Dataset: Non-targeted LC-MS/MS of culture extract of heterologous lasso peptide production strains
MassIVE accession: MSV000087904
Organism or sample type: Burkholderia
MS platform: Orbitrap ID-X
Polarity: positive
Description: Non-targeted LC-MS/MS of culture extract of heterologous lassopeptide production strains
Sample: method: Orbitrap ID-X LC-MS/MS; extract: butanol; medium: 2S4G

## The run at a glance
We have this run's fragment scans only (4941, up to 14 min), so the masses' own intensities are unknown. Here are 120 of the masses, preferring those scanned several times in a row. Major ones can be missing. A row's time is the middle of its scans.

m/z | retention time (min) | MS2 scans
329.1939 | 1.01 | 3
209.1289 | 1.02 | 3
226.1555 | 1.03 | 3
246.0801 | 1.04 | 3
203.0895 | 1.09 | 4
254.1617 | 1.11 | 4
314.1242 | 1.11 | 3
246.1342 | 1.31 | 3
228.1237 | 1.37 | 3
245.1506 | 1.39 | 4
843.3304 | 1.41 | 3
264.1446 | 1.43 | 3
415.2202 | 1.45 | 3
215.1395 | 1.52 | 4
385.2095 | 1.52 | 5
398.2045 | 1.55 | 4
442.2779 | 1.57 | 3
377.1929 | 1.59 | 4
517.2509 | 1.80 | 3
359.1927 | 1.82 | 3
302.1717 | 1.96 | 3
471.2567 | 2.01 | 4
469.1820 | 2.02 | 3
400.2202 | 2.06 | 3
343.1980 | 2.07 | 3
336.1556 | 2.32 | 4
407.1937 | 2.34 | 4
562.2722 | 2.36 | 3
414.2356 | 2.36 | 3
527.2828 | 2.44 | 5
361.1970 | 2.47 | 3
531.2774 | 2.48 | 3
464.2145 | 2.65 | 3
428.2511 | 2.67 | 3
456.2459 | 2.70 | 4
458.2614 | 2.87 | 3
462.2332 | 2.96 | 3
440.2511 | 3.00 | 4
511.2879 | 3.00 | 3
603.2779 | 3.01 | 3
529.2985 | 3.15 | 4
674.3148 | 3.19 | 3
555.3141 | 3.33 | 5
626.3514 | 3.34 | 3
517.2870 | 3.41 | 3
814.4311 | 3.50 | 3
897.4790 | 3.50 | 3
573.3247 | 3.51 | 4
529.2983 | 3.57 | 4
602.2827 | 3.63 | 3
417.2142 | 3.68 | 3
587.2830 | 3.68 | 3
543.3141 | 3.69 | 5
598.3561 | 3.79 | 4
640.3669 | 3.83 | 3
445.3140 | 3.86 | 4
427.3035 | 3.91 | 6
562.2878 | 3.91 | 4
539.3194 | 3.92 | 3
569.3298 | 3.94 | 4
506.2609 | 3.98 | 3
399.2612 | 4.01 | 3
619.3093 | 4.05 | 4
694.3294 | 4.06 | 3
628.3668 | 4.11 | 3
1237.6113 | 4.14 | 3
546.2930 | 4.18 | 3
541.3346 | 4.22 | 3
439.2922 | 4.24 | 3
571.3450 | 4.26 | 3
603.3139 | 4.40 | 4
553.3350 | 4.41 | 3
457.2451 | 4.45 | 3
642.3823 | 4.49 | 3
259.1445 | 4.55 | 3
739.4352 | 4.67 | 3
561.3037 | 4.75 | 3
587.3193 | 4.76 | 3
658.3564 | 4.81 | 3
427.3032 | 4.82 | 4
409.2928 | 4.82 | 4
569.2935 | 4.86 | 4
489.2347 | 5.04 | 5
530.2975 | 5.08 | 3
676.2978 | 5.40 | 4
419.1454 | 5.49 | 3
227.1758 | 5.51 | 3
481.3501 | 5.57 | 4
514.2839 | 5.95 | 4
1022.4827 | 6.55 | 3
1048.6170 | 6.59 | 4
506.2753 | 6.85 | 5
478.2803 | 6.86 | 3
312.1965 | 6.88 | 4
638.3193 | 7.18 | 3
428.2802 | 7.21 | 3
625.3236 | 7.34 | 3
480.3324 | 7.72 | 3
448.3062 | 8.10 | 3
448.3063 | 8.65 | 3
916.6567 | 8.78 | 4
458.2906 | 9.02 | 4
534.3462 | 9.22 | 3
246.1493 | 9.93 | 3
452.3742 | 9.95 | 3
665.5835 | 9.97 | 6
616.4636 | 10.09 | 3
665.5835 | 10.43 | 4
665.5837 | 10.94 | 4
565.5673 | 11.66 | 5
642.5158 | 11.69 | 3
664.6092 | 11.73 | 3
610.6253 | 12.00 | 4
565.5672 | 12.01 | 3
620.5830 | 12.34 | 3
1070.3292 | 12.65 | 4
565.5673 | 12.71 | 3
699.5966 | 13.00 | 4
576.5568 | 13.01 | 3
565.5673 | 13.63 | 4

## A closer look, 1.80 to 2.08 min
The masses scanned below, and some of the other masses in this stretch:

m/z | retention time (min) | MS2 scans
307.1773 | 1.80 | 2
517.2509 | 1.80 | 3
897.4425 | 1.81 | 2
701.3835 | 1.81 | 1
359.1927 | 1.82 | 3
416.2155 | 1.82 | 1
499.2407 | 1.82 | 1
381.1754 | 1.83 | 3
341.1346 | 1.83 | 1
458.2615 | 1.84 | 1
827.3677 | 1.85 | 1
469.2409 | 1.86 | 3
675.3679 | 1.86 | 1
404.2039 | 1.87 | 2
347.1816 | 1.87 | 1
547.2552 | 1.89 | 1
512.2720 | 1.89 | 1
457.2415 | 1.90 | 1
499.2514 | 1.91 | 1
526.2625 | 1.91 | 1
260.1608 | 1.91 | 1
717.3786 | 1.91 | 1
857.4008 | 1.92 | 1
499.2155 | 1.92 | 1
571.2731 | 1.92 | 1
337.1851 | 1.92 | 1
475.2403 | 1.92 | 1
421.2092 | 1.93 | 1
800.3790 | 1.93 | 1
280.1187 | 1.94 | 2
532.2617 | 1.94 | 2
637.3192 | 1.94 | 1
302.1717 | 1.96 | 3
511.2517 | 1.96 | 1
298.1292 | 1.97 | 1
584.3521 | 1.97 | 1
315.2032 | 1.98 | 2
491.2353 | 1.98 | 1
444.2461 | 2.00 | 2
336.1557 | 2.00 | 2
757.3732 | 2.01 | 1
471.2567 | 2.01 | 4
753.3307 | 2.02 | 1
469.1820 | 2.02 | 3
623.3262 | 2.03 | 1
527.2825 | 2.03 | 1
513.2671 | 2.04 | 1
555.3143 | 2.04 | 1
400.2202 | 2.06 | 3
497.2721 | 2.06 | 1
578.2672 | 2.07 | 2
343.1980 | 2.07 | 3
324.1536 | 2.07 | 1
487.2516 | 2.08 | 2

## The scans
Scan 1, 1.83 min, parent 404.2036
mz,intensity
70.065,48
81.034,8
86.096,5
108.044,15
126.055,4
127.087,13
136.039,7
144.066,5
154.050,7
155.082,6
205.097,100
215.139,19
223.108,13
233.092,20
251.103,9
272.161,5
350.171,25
Mass differences fit 3 H2O to 350.171. Small ions: 155.082 C7H11N2O2+, 154.050 C7H8NO3+, 144.066 C6H10NO3+, 127.087 C6H11N2O+, 108.044 C6H6NO+, 81.034 C5H5O+, 70.065 C4H8N+. Tentative formulas, best first: C17H30N3O8+ 0.37. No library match.

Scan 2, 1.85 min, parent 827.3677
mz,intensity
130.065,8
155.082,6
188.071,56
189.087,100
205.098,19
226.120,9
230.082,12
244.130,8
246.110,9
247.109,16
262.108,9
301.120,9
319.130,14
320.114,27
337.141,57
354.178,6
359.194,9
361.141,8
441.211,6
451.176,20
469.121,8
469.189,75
Small ions: 155.082 C7H11N2O2+, 130.065 C9H8N+. No formula scored well. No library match.

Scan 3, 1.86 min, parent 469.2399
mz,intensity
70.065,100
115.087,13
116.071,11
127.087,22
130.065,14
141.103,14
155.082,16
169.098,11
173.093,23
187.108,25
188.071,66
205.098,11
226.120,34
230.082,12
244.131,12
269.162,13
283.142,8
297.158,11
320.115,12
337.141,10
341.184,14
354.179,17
Ion C20H33N6O7+, likely [M+H]+ of C20H32N6O7; structure open.
Peak assignments:
m/z 70.065 C4H8N+
m/z 115.087 C5H11N2O+
m/z 116.071 C5H10NO2+
m/z 127.087 C6H11N2O+
m/z 130.065 C9H8N+
m/z 141.103 C7H13N2O+
m/z 155.082 C7H11N2O2+
m/z 169.098 C8H13N2O2+
m/z 173.093 C7H13N2O3+
m/z 187.108 C8H15N2O3+
m/z 188.071 C11H10NO2+
m/z 205.098 C11H13N2O2+
m/z 230.082 C13H12NO3+
m/z 269.162 C14H23NO4+•
m/z 297.158 C15H23NO5+•
m/z 337.141 C17H17N6O2+

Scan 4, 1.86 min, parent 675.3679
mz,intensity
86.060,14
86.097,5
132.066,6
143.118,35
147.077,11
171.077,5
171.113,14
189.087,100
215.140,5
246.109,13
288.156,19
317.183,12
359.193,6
Small ions: 171.113 C8H15N2O2+, 171.077 C7H11N2O3+, 147.077 C5H11N2O3+, 143.118 C7H15N2O+, 132.066 C5H10NO3+, 86.060 C4H8NO+. No formula scored well. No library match.

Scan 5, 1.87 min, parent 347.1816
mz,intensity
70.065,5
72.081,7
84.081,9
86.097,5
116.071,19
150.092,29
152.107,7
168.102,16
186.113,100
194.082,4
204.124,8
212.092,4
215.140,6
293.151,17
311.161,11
Ion C15H27N2O7+, likely [M+H]+ of C15H26N2O7; structure open. Class: Carboxylic acids and derivatives.
Peak assignments:
m/z 70.065 C4H8N+
m/z 72.081 C4H10N+
m/z 84.081 C5H10N+
m/z 86.097 C5H12N+
m/z 116.071 C5H10NO2+
m/z 150.092 C9H12NO+
m/z 152.107 C9H14NO+
m/z 168.102 C9H14NO2+
m/z 186.113 C9H16NO3+
m/z 204.124 C9H18NO4+
m/z 212.092 C10H14NO4+
m/z 215.140 C10H19N2O3+
m/z 293.151 C15H21N2O4+ (3 H2O lost)
m/z 311.161 C15H23N2O5+ (2 H2O lost)

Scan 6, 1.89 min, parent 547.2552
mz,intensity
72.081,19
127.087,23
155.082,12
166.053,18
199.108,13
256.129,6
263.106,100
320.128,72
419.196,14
Ion formula probably C22H39N6O8S+. Another ion of the same compound would help confirm this.
Peak assignments:
m/z 72.081 C4H10N+
m/z 127.087 C6H11N2O+
m/z 155.082 C7H11N2O2+
m/z 166.053 C5H12NO3S+
m/z 199.108 C9H15N2O3+
m/z 256.129 C11H18N3O4+
m/z 419.196 C17H31N4O6S+

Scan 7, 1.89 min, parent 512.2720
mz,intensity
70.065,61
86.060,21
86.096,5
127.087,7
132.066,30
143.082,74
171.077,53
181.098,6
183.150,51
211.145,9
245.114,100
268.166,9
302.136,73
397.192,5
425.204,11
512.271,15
Ion formula probably C23H38N5O8+.
Peak assignments:
m/z 70.065 C4H8N+
m/z 86.060 C4H8NO+
m/z 86.096 C5H12N+
m/z 127.087 C6H11N2O+
m/z 132.066 C5H10NO3+
m/z 143.082 C6H11N2O2+
m/z 171.077 C7H11N2O3+
m/z 181.098 C9H13N2O2+
m/z 183.150 C10H19N2O+
m/z 211.145 C11H19N2O2+
m/z 245.114 C10H17N2O5+
m/z 268.166 C13H22N3O3+
m/z 302.136 C12H20N3O6+
m/z 425.204 C19H29N4O7+ (C4H9NO lost)
m/z 512.271 precursor

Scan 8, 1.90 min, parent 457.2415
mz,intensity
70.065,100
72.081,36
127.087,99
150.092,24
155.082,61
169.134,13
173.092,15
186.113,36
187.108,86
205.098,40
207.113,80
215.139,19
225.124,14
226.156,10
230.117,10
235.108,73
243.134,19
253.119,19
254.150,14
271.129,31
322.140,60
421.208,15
The ion is C19H33N6O7+. Another ion of the same compound would help confirm this.
Peak assignments:
m/z 70.065 C4H8N+
m/z 72.081 C4H10N+
m/z 127.087 C6H11N2O+
m/z 150.092 C9H12NO+
m/z 155.082 C7H11N2O2+
m/z 169.134 C9H17N2O+
m/z 173.092 C7H13N2O3+
m/z 186.113 C9H16NO3+
m/z 187.108 C8H15N2O3+
m/z 205.098 C11H13N2O2+
m/z 207.113 C11H15N2O2+
m/z 215.139 C10H19N2O3+
m/z 225.124 C11H17N2O3+
m/z 226.156 C11H20N3O2+
m/z 230.117 C14H16NO2+
m/z 235.108 C12H15N2O3+
m/z 253.119 C12H17N2O4+
m/z 254.150 C12H20N3O3+
m/z 271.129 C12H19N2O5+
m/z 322.140 C15H20N3O5+

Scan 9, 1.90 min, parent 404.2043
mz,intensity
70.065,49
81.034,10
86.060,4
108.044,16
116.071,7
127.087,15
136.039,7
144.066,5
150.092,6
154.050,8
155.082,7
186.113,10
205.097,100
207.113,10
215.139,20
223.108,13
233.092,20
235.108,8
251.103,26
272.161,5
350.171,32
Mass differences fit 3 H2O to 350.171. Small ions: 155.082 C7H11N2O2+, 154.050 C7H8NO3+, 150.092 C9H12NO+, 127.087 C6H11N2O+, 116.071 C5H10NO2+, 108.044 C6H6NO+, 81.034 C5H5O+, 70.065 C4H8N+. Tentative formulas, best first: C18H26N7O4+ 0.12. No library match.

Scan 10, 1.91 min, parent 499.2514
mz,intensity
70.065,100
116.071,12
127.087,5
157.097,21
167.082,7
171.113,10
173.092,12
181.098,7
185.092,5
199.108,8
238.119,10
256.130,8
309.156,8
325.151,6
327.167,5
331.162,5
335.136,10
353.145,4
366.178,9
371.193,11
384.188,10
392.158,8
Ion formula probably C21H35N6O8+. A better scan would help confirm this.
Peak assignments:
m/z 70.065 C4H8N+
m/z 116.071 C5H10NO2+
m/z 127.087 C6H11N2O+
m/z 157.097 C7H13N2O2+
m/z 167.082 C8H11N2O2+
m/z 171.113 C8H15N2O2+
m/z 173.092 C7H13N2O3+
m/z 181.098 C9H13N2O2+
m/z 185.092 C8H13N2O3+
m/z 199.108 C9H15N2O3+
m/z 238.119 C11H16N3O3+
m/z 256.130 C11H18N3O4+
m/z 309.156 C14H21N4O4+
m/z 325.151 C14H21N4O5+
m/z 327.167 C14H23N4O5+
m/z 331.162 C13H23N4O6+
m/z 335.136 C15H19N4O5+
m/z 353.145 C15H21N4O6+
m/z 366.178 C16H24N5O5+
m/z 371.193 C16H27N4O6+
m/z 384.188 C16H26N5O6+

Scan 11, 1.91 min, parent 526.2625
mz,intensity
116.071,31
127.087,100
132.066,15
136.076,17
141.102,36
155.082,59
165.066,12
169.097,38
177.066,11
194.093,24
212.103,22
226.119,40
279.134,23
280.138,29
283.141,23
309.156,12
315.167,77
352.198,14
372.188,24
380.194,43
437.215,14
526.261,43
Ion C22H36N7O8+, likely [M+H]+ of C22H35N7O8; structure open.
Peak assignments:
m/z 116.071 C5H10NO2+
m/z 127.087 C6H11N2O+
m/z 132.066 C5H10NO3+
m/z 136.076 C8H10NO+
m/z 141.102 C7H13N2O+
m/z 155.082 C7H11N2O2+
m/z 165.066 C8H9N2O2+
m/z 169.097 C8H13N2O2+
m/z 177.066 C9H9N2O2+
m/z 194.093 C9H12N3O2+
m/z 212.103 C9H14N3O3+
m/z 226.119 C10H16N3O3+
m/z 283.141 C12H19N4O4+
m/z 309.156 C14H21N4O4+
m/z 315.167 C13H23N4O5+
m/z 372.188 C15H26N5O6+
m/z 380.194 C17H26N5O5+
m/z 437.215 C19H29N6O6+ (C3H7NO2 lost)
m/z 526.261 precursor

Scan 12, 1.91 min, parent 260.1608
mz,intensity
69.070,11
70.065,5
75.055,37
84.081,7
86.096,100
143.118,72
Ion C11H22N3O4+, likely [M+H]+ of C11H21N3O4; structure open.
Possible structures for C11H21N3O4 [M+H]+ (probability):
Gly-Ile-Ala, CCC(C)C(NC(=O)CN)C(=O)NC(C)C(=O)O (0.22)
Gly-Leu-Ala, CC(C)CC(NC(=O)CN)C(=O)NC(C)C(=O)O (0.06)
Gly-Ala-Ile, CCC(C)C(NC(=O)C(C)NC(=O)CN)C(=O)O (0.05)
something else (0.67)
Peak assignments:
m/z 69.070 C5H9+
m/z 70.065 C4H8N+
m/z 75.055 C2H7N2O+
m/z 84.081 C5H10N+
m/z 86.096 C5H12N+
m/z 143.118 C7H15N2O+

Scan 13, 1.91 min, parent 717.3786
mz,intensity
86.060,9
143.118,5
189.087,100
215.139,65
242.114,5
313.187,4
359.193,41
Ion C30H53N8O12+, likely [2M+H]+ of C15H26N4O6; structure open. Another ion of the same compound would help confirm this.
Peak assignments:
m/z 86.060 C4H8NO+
m/z 143.118 C7H15N2O+
m/z 189.087 C7H13N2O4+
m/z 215.139 C10H19N2O3+
m/z 242.114 C10H16N3O4+

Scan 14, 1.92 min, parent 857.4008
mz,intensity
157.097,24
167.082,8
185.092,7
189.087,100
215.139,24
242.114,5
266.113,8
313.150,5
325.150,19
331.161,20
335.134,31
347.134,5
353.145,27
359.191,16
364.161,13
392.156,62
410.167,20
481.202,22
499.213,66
Small ions: 167.082 C8H11N2O2+, 157.097 C7H13N2O2+. No formula scored well. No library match.

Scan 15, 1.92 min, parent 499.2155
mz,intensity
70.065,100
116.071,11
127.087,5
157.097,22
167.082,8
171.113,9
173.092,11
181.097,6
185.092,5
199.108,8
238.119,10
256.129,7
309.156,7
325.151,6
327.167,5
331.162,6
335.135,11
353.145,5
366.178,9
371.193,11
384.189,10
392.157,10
Ion formula probably C20H31N6O9+.
Peak assignments:
m/z 70.065 C4H8N+
m/z 116.071 C5H10NO2+
m/z 127.087 C6H11N2O+
m/z 157.097 C7H13N2O2+
m/z 167.082 C8H11N2O2+
m/z 171.113 C8H15N2O2+
m/z 173.092 C7H13N2O3+
m/z 181.097 C9H13N2O2+
m/z 185.092 C8H13N2O3+
m/z 199.108 C9H15N2O3+
m/z 238.119 C11H16N3O3+
m/z 256.129 C11H18N3O4+
m/z 309.156 C14H21N4O4+
m/z 325.151 C14H21N4O5+
m/z 327.167 C14H23N4O5+
m/z 331.162 C13H23N4O6+
m/z 335.135 C15H19N4O5+
m/z 353.145 C15H21N4O6+
m/z 366.178 C16H24N5O5+
m/z 371.193 C16H27N4O6+
m/z 384.189 C16H26N5O6+
m/z 392.157 C17H22N5O6+

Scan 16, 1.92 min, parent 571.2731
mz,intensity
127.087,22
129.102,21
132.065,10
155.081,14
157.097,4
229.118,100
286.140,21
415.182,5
Ion C24H39N6O10+, likely [M+H]+ of C24H38N6O10; structure open.
Peak assignments:
m/z 127.087 C6H11N2O+
m/z 129.102 C6H13N2O+
m/z 132.065 C5H10NO3+
m/z 155.081 C7H11N2O2+
m/z 157.097 C7H13N2O2+
m/z 229.118 C10H17N2O4+
m/z 286.140 C12H20N3O5+
m/z 415.182 C17H27N4O8+

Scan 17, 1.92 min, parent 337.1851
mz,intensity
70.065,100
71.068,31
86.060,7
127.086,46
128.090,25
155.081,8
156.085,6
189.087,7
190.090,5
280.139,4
Ion C14H26N4NaO4+, likely [M+Na]+ of C14H26N4O4; structure open. Another ion of the same compound would help confirm this.
Peak assignments:
m/z 70.065 C4H8N+
m/z 86.060 C4H8NO+
m/z 127.086 C6H11N2O+
m/z 155.081 C7H11N2O2+
m/z 189.087 C7H13N2O4+

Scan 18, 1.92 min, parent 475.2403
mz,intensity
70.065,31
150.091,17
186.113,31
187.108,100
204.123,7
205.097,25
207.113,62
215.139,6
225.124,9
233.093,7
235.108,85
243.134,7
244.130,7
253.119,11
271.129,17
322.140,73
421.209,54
Mass differences fit 3 H2O to 421.209. Small ions: 150.091 C9H12NO+, 70.065 C4H8N+. Tentative formulas, best first: C20H35N4O9+ 0.39. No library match.

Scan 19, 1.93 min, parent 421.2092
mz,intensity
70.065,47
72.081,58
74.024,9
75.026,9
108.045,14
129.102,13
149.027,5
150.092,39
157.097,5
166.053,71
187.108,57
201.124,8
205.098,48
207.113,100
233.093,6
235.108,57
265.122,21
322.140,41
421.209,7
Small ions: 157.097 C7H13N2O2+, 150.092 C9H12NO+, 129.102 C6H13N2O+, 108.045 C6H6NO+, 74.024 C2H4NO2+, 72.081 C4H10N+, 70.065 C4H8N+. No formula scored well. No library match.

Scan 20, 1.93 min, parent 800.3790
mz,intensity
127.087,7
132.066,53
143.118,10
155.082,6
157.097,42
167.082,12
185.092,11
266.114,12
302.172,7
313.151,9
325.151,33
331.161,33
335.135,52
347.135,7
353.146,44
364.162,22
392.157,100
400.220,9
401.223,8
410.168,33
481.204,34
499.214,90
Small ions: 167.082 C8H11N2O2+, 157.097 C7H13N2O2+, 155.082 C7H11N2O2+, 143.118 C7H15N2O+, 132.066 C5H10NO3+, 127.087 C6H11N2O+. No formula scored well. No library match.

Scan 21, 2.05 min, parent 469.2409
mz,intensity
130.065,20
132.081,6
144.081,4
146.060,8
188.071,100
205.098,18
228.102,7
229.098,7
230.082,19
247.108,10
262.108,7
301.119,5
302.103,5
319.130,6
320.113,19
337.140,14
Ion C20H33N6O7+, likely [M+H]+ of C20H32N6O7; structure open. A better scan would help confirm this.
Peak assignments:
m/z 130.065 C9H8N+
m/z 132.081 C9H10N+
m/z 144.081 C10H10N+
m/z 146.060 C9H8NO+
m/z 188.071 C11H10NO2+
m/z 205.098 C11H13N2O2+
m/z 228.102 C14H14NO2+
m/z 229.098 C13H13N2O2+
m/z 230.082 C13H12NO3+
m/z 247.108 C13H15N2O3+
m/z 262.108 C14H16NO4+
m/z 319.130 C16H19N2O5+
m/z 320.113 C16H18NO6+

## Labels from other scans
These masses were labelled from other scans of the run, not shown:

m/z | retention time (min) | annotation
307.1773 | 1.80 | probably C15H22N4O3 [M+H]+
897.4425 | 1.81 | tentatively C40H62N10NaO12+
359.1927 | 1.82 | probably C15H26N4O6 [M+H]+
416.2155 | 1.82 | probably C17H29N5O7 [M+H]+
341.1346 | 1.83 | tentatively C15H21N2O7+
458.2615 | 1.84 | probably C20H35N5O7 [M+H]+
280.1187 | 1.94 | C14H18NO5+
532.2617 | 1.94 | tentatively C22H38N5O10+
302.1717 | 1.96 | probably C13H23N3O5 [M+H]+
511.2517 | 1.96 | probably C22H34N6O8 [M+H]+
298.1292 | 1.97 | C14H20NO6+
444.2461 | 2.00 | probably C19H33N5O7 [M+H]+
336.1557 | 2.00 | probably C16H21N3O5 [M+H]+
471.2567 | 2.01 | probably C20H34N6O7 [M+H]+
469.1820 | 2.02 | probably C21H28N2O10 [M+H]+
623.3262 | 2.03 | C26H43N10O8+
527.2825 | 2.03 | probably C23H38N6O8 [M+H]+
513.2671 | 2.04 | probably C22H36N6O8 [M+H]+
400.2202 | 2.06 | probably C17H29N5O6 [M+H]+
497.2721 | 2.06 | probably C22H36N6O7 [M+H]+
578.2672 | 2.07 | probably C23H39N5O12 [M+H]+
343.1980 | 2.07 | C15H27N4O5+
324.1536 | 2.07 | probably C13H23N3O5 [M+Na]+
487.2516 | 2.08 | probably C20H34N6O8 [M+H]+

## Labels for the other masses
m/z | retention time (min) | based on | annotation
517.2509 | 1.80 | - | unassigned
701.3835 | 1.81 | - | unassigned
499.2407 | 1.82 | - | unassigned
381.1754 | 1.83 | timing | probably [M+Na]+ of the molecule that gives 359.1927 (C15H26N4O6)
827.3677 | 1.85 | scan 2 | unassigned
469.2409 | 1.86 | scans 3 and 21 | probably C20H32N6O7 [M+H]+
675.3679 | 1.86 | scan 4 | unassigned
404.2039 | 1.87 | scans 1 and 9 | unassigned
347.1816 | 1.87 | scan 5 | probably C15H26N2O7 [M+H]+
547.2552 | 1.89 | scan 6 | tentatively C22H39N6O8S+
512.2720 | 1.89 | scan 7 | tentatively C23H38N5O8+
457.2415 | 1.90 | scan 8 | probably C19H33N6O7+
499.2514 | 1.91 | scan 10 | tentatively C21H35N6O8+
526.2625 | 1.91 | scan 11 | probably C22H35N7O8 [M+H]+
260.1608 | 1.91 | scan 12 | probably C11H21N3O4 [M+H]+
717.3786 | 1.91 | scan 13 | probably C15H26N4O6 [2M+H]+
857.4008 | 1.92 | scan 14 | unassigned
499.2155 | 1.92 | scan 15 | tentatively C20H31N6O9+
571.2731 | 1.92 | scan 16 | probably C24H38N6O10 [M+H]+
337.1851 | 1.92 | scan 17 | probably C14H26N4O4 [M+Na]+
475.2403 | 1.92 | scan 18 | unassigned
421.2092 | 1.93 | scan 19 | unassigned
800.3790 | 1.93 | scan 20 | unassigned
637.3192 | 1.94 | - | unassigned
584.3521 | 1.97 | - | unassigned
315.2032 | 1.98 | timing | probably [M+H]+ of the molecule that gives 337.1851 (C14H26N4O4)
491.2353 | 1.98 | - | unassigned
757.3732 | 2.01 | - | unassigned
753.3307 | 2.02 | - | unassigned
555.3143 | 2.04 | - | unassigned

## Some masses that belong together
- At 1.82 min, 2 masses probably come from one molecule, C15H26N4O6: 359.1927 [M+H]+ and 381.1754 [M+Na]+.
- At 1.92 min, 2 masses probably come from one molecule, C14H26N4O4: 337.1851 [M+Na]+ and 315.2032 [M+H]+.